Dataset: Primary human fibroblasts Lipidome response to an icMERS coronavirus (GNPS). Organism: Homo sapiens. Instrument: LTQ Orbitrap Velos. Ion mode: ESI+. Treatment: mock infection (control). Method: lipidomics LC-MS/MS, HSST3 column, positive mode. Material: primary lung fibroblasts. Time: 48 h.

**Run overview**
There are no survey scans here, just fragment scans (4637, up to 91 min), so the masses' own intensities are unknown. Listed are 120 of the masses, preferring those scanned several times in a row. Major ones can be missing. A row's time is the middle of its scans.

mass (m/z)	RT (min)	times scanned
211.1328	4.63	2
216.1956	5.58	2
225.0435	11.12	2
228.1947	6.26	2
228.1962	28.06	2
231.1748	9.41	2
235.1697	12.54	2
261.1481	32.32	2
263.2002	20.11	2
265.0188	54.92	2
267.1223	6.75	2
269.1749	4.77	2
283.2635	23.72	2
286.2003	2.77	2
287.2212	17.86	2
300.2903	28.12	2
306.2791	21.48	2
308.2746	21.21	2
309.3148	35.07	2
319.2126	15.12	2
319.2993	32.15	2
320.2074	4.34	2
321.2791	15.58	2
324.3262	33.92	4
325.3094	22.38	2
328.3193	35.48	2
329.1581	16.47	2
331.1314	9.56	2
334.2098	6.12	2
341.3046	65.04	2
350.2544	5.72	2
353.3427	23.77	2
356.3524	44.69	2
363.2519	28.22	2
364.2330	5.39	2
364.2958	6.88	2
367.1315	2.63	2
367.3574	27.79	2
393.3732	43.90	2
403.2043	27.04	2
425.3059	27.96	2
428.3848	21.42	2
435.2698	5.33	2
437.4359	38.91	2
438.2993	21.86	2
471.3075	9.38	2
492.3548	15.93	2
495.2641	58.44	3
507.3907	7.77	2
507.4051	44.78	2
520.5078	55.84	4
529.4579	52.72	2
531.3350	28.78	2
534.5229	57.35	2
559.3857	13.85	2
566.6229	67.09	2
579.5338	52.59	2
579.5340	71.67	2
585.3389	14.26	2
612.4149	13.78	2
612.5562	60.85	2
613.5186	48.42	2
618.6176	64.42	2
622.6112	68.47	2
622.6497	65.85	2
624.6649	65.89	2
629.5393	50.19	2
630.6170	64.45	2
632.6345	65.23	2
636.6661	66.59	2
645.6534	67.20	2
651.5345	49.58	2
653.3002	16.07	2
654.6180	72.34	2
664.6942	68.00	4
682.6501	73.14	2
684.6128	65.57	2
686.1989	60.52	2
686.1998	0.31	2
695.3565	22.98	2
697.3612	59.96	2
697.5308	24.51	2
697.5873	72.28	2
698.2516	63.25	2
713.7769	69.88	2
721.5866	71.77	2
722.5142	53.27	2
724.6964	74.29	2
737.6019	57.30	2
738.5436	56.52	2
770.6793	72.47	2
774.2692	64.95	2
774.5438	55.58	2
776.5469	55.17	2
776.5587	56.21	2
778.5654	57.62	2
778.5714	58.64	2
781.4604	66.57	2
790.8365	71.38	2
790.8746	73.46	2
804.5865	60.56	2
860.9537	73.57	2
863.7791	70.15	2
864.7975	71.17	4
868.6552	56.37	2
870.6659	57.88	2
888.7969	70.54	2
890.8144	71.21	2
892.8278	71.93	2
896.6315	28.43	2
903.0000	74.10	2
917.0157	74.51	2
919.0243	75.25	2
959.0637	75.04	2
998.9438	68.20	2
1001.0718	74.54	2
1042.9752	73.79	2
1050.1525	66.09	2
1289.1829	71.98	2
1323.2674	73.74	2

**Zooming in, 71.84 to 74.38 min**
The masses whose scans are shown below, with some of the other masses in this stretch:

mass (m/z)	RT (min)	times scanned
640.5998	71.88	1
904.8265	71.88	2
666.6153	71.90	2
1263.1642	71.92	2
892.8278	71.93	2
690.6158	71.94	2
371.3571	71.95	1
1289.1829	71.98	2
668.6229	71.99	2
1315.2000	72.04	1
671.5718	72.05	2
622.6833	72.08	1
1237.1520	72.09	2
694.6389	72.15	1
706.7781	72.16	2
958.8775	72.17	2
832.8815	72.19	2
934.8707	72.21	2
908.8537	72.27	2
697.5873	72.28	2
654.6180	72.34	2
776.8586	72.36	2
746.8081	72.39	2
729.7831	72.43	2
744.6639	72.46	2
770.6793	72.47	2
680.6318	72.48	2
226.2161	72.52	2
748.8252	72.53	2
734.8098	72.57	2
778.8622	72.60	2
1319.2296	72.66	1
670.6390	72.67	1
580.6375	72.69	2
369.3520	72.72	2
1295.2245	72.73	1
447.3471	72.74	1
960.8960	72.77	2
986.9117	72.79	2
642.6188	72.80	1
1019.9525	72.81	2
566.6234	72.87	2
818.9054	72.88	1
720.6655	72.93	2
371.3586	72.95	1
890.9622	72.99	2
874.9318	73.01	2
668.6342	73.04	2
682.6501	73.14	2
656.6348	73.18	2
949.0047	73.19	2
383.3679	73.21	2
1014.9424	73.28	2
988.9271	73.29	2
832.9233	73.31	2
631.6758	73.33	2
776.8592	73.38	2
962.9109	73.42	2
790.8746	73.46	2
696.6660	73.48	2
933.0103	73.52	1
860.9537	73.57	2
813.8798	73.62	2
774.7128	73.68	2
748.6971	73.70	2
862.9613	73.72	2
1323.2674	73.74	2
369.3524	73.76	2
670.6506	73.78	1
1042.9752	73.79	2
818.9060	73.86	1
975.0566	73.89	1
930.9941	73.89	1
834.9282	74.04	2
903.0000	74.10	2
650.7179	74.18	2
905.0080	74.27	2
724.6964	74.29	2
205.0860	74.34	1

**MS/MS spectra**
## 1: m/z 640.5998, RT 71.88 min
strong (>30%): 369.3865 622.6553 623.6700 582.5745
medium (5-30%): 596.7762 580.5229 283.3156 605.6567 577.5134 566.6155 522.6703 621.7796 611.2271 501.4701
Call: Best ion formula, uncertain: C43H78NO2+. A better scan would help confirm this.

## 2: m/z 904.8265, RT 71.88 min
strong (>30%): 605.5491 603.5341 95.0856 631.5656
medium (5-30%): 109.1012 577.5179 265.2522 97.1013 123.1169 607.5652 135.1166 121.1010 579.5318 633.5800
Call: Assigned ions: 605.5491 C39H73O4+, 603.5341 C39H71O4+. [M+NH4]+ of TG 54:2, C57H106O6 (rule-based lipid annotation). Only the total of carbons and double bonds is known.

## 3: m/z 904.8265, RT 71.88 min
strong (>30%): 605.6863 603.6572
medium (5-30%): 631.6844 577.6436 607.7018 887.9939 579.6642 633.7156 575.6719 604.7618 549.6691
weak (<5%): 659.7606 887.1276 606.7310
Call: Best ion formula, uncertain: C57H110NO6+. A better scan would help confirm this.

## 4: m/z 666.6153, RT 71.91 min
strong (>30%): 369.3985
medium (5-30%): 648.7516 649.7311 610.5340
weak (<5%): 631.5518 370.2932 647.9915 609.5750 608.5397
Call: Best ion formula, uncertain: C45H80NO2+. Estimated probability 0.90. Class: Steroids and steroid derivatives. A better scan would help confirm this.

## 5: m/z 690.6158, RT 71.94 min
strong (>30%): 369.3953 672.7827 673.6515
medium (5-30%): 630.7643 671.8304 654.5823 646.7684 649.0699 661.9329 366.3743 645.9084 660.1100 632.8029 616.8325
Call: Best ion formula, uncertain: C47H80NO2+. A better scan would help confirm this.

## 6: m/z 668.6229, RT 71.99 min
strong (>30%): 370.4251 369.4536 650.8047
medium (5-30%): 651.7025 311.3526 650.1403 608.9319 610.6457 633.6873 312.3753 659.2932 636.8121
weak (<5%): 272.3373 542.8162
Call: Best ion formula, uncertain: C41H82NO5+. A better scan would help confirm this.

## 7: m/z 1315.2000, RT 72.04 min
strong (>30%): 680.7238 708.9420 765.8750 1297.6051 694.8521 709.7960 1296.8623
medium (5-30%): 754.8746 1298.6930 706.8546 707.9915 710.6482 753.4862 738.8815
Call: The ion is C90H156NO4+. Another ion of the same compound would help confirm this. Some main peaks are unassigned, so the spectrum may be mixed.

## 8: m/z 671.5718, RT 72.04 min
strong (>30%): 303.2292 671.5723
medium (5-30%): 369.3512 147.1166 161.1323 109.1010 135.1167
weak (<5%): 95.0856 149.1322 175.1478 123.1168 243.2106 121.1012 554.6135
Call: Assigned ions: 161.1323 C12H17+, 121.1012 C9H13+. Tentative: CE 18:2 (C45H76O2, [M+Na]+). Belongs to cholesteryl ester.

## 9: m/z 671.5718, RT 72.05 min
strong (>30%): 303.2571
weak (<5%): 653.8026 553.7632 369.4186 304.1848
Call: The ion is C45H76NaO2+. A better scan would help confirm this. Some main peaks are unassigned, so the spectrum may be mixed.

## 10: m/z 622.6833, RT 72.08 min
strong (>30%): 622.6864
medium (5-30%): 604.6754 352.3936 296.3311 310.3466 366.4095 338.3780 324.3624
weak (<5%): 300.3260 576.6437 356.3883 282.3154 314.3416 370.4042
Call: Assigned product ions: 604.6754 C42H86N+, 352.3936 C24H50N+, 296.3311 C20H42N+. Ion C42H88NO+, likely [M+H]+ of C42H87NO; structure open. Estimated probability 0.83.

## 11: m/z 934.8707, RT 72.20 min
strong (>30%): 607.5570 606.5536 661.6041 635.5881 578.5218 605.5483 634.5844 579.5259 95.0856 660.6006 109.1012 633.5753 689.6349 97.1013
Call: Fragments: 634.5844 C40H76NO4+, 605.5483 C39H73O4+. Precursor ion composition C59H116NO6+; no structure assigned.

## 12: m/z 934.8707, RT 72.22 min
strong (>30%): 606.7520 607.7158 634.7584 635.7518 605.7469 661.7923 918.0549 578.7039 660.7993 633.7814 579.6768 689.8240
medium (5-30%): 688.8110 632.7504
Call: Best ion formula, uncertain: C59H114NO6+. What was isolated is the M+2 isotope of that ion.

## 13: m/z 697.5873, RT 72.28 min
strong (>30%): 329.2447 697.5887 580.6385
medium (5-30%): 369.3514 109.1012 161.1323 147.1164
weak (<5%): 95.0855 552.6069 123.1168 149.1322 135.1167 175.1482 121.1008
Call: Assigned ions: 161.1323 C12H17+, 147.1164 C11H15+, 109.1012 C8H13+, 95.0855 C7H11+. Ion C47H78NaO2+, likely [M+Na]+ of C47H78O2; structure open. Estimated probability 0.91. Class: Steroids and steroid derivatives.

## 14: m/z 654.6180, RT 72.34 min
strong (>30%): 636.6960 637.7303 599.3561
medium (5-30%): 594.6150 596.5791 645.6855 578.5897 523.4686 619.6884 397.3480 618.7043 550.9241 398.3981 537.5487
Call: Best ion formula, uncertain: C44H80NO2+. A better scan would help confirm this.

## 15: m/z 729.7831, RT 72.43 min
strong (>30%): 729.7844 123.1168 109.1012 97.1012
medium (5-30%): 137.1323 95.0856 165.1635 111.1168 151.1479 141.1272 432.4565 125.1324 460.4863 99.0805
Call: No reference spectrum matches. Ranked ion formulas (unconfirmed): C51H101O+ 0.45. Small ions: 125.1324 C9H17+, 111.1168 C8H15+, 97.1012 C7H13+.

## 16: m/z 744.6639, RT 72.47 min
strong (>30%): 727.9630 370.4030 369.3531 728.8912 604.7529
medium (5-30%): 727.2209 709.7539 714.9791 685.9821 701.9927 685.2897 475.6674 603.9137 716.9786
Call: Peaks explained: 370.4030 C24H52NO+, 369.3531 C27H45+. Best ion formula, uncertain: C51H86NO2+.

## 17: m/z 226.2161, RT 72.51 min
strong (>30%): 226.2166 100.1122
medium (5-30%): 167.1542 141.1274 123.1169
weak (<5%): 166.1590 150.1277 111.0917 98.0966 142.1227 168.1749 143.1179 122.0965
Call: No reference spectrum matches. Ranked ion formulas (unconfirmed): C14H28NO+ 0.14. Small ions: 100.1122 C6H14N+.

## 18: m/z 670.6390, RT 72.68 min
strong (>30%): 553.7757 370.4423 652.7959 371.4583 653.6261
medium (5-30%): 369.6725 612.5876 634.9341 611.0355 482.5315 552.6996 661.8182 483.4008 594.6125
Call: Reads as inorganic or metal-containing ion. A better scan would help confirm this. Estimated probability 0.60.

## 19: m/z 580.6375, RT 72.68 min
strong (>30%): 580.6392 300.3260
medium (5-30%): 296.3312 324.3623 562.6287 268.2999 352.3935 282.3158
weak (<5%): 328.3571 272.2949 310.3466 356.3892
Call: Peaks explained: 300.3260 C19H42NO+, 296.3312 C20H42N+. Ion C39H82NO+, likely [M+H]+ of C39H81NO; structure open. Estimated probability 0.74. Class: Organonitrogen compounds.

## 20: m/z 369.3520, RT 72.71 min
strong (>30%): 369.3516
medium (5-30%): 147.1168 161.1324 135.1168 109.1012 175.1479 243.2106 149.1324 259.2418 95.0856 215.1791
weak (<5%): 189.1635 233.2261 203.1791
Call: Fragment formulas: 243.2106 C18H27+, 175.1479 C13H19+, 161.1324 C12H17+, 147.1168 C11H15+, 135.1168 C10H15+, 109.1012 C8H13+. The ion is C27H45+. Estimated probability 1.00. Class: Steroids and steroid derivatives.

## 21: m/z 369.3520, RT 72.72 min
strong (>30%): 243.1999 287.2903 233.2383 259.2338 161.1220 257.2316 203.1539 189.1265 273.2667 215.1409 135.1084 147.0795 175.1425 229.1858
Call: The ion is C27H45+. A better scan would help confirm this. Some main peaks are unassigned, so the spectrum may be mixed.

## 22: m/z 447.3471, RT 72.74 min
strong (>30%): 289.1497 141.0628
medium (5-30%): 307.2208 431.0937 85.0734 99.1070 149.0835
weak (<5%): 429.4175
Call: Best ion formula, uncertain: C28H47O4+. A better scan would help confirm this. Some main peaks are unassigned, so the spectrum may be mixed.

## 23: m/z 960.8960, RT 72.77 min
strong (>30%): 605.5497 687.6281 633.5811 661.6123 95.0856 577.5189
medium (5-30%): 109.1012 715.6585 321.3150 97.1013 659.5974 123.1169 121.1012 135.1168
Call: Fragments: 687.6281 C45H83O4+, 633.5811 C41H77O4+, 605.5497 C39H73O4+. [M+NH4]+ of TG 58:2, C61H114O6 (rule-based lipid annotation). Sum composition; the individual chains are not resolved.

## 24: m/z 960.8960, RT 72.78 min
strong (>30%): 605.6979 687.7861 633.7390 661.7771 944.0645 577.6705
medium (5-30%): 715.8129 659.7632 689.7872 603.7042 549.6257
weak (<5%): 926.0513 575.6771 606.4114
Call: Best ion formula, uncertain: C61H118NO6+. A better scan would help confirm this.

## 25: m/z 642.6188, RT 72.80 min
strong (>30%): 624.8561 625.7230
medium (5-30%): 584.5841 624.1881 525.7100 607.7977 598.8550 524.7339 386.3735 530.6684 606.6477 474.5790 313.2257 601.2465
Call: Best ion formula, uncertain: C43H80NO2+. A better scan would help confirm this.

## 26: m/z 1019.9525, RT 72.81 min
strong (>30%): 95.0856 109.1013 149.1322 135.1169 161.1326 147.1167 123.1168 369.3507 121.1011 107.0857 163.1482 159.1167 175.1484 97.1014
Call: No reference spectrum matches. Formula: undetermined. Small ions: 97.1014 C7H13+.

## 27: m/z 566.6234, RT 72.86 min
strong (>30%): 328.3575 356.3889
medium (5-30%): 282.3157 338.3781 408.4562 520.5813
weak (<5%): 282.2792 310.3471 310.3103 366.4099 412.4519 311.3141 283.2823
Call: Assigned product ions: 356.3889 C23H50NO+, 328.3575 C21H46NO+. The ion is C38H80NO+. Estimated probability 0.98. Class: Organonitrogen compounds.
Chance of each structure for C38H79NO [M+H]+: N-ethyl-N-octadecyloctadecan-1-amine oxide, CCCCCCCCCCCCCCCCCC[N+]([O-])(CC)CCCCCCCCCCCCCCCCCC 0.07 | N-ethoxy-N-octadecyloctadecan-1-amine, CCCCCCCCCCCCCCCCCCN(CCCCCCCCCCCCCCCCCC)OCC 0.05 | other 0.88

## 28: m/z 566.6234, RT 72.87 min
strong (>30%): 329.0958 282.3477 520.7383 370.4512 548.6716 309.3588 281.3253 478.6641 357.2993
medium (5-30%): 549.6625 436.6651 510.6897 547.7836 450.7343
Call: The ion is C38H80NO+. A better scan would help confirm this.

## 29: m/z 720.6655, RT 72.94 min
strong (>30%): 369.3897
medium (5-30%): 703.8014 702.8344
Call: Best ion formula, uncertain: C49H86NO2+. A better scan would help confirm this. Some main peaks are unassigned, so the spectrum may be mixed.

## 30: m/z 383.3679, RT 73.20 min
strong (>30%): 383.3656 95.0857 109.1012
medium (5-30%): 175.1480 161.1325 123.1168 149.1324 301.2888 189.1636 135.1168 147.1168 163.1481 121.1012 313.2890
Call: Peaks explained: 175.1480 C13H19+, 109.1012 C8H13+, 95.0857 C7H11+. The ion is C28H47+. Estimated probability 1.00. Class: Steroids and steroid derivatives.
Chance of each structure: Campesterol, CC(C)C(C)CCC(C)C1CCC2C3CC=C4CC(O)CCC4(C)C3CCC12C as [M+H-H2O]+ 0.11 | 6alpha-hydroxycampestanol, CC(C)C(C)CCC(C)C1CCC2C3CC(O)C4CC(O)CCC4(C)C3CCC12C as [M+H-2H2O]+ 0.05 | CC1=CCC2(C)C(=CCC3C2CCC2(C)C(C(C)CCCC(C)C)CCC32)C1 as [M+H]+ 0.04 | other 0.80

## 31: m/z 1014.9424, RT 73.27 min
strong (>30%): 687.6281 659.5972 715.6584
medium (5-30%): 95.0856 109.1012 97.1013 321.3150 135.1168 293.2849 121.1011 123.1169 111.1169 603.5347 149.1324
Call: Peaks explained: 687.6281 C45H83O4+, 659.5972 C43H79O4+. Level 3: TG 62:3 | C65H120O6 | [M+NH4]+. Only the total of carbons and double bonds is known.

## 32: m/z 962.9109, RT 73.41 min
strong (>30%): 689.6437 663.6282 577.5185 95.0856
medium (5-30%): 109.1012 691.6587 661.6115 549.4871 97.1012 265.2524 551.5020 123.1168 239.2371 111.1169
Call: Assigned product ions: 691.6587 C45H87O4+, 689.6437 C45H85O4+, 663.6282 C43H83O4+, 577.5185 C37H69O4+, 109.1012 C8H13+, 95.0856 C7H11+. triacylglycerol; TG 58:1; C61H116O6; [M+NH4]+. Sum composition; the individual chains are not resolved.

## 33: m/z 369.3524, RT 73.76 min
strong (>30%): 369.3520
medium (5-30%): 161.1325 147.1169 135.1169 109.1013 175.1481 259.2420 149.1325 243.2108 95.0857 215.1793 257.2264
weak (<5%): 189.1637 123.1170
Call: Assigned product ions: 161.1325 C12H17+, 147.1169 C11H15+, 135.1169 C10H15+, 109.1013 C8H13+. The ion is C27H45+. Estimated probability 1.00. Class: Steroids and steroid derivatives.

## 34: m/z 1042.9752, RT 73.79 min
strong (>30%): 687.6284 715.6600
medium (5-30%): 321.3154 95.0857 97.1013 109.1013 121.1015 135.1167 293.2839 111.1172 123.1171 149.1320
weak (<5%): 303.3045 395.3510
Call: Assigned ions: 715.6600 C47H87O4+, 687.6284 C45H83O4+, 321.3154 C22H41O+. Ion C67H128NO6+, likely [M+NH4]+ of C67H124O6; structure open. Estimated probability 0.99. Class: Glycerolipids.

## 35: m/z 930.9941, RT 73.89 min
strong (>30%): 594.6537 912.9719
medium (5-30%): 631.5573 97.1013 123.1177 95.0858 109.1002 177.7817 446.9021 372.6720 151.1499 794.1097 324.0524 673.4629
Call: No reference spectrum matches. Formula: undetermined. Small ions: 151.1499 C11H19+, 123.1177 C9H15+, 97.1013 C7H13+.

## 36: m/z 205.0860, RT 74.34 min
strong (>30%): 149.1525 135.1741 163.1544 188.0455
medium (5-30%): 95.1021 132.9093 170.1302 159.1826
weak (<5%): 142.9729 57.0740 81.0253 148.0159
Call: Best ion formula, uncertain: C12H13O3+. A better scan would help confirm this. Some main peaks are unassigned, so the spectrum may be mixed.

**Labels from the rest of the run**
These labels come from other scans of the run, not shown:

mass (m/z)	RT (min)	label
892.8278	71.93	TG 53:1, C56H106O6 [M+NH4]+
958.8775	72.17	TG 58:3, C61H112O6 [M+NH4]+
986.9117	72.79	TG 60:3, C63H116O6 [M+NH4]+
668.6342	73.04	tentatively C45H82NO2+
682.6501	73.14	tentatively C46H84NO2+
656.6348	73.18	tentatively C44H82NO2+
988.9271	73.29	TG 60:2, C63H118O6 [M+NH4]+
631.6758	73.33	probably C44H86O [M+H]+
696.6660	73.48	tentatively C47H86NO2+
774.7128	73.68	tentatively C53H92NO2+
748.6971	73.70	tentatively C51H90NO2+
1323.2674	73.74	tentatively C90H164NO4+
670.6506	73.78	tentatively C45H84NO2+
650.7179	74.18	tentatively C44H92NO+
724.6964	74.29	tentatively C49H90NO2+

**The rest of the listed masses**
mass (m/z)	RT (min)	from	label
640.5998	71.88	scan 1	tentatively C43H78NO2+
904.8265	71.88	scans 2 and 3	TG 54:2, C57H106O6 [M+NH4]+
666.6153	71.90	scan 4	tentatively C45H80NO2+
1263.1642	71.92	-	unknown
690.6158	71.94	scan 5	tentatively C47H80NO2+
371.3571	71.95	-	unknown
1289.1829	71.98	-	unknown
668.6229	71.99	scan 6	tentatively C41H82NO5+
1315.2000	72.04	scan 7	probably C90H156NO4+ (the spectrum may be mixed)
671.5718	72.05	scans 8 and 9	tentatively CE 18:2 or an isomer, C45H76O2 [M+Na]+
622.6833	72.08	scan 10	probably C42H87NO [M+H]+
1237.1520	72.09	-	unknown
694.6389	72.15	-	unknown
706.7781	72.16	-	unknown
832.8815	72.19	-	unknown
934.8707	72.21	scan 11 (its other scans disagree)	C59H116NO6+
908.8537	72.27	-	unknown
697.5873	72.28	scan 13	probably C47H78O2 [M+Na]+
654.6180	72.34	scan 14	tentatively C44H80NO2+
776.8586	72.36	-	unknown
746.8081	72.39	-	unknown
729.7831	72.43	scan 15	unknown
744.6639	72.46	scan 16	tentatively C51H86NO2+
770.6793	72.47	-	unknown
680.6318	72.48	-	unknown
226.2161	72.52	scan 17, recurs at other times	unknown (perhaps background, or a peak's tail)
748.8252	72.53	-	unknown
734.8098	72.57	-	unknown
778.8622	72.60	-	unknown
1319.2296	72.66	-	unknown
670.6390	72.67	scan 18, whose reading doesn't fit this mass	unknown
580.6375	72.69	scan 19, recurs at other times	probably C39H81NO [M+H]+ (perhaps background, or a peak's tail)
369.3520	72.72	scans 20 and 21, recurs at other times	C27H45+ (perhaps background, or a peak's tail)
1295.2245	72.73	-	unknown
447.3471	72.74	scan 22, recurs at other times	tentatively C28H47O4+ (the spectrum may be mixed) (perhaps background, or a peak's tail)
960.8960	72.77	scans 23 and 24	TG 58:2, C61H114O6 [M+NH4]+
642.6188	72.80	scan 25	tentatively C43H80NO2+
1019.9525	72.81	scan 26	unknown
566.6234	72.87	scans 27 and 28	C38H80NO+
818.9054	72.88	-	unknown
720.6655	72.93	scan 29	tentatively C49H86NO2+ (the spectrum may be mixed)
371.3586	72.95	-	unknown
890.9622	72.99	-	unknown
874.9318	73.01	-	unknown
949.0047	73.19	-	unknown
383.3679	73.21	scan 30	C28H47+
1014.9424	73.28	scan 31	TG 62:3, C65H120O6 [M+NH4]+
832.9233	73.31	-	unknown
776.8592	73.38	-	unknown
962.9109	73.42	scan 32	TG 58:1, C61H116O6 [M+NH4]+
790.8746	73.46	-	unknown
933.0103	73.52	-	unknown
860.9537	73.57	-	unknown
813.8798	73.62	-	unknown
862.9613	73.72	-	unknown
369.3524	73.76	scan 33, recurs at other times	C27H45+ (perhaps background, or a peak's tail)
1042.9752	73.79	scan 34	probably C67H124O6 [M+NH4]+
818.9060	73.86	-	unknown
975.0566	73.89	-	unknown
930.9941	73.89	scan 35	unknown
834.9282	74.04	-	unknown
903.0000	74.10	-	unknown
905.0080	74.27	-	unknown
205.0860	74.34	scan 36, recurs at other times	tentatively C12H13O3+ (the spectrum may be mixed) (perhaps background, or a peak's tail)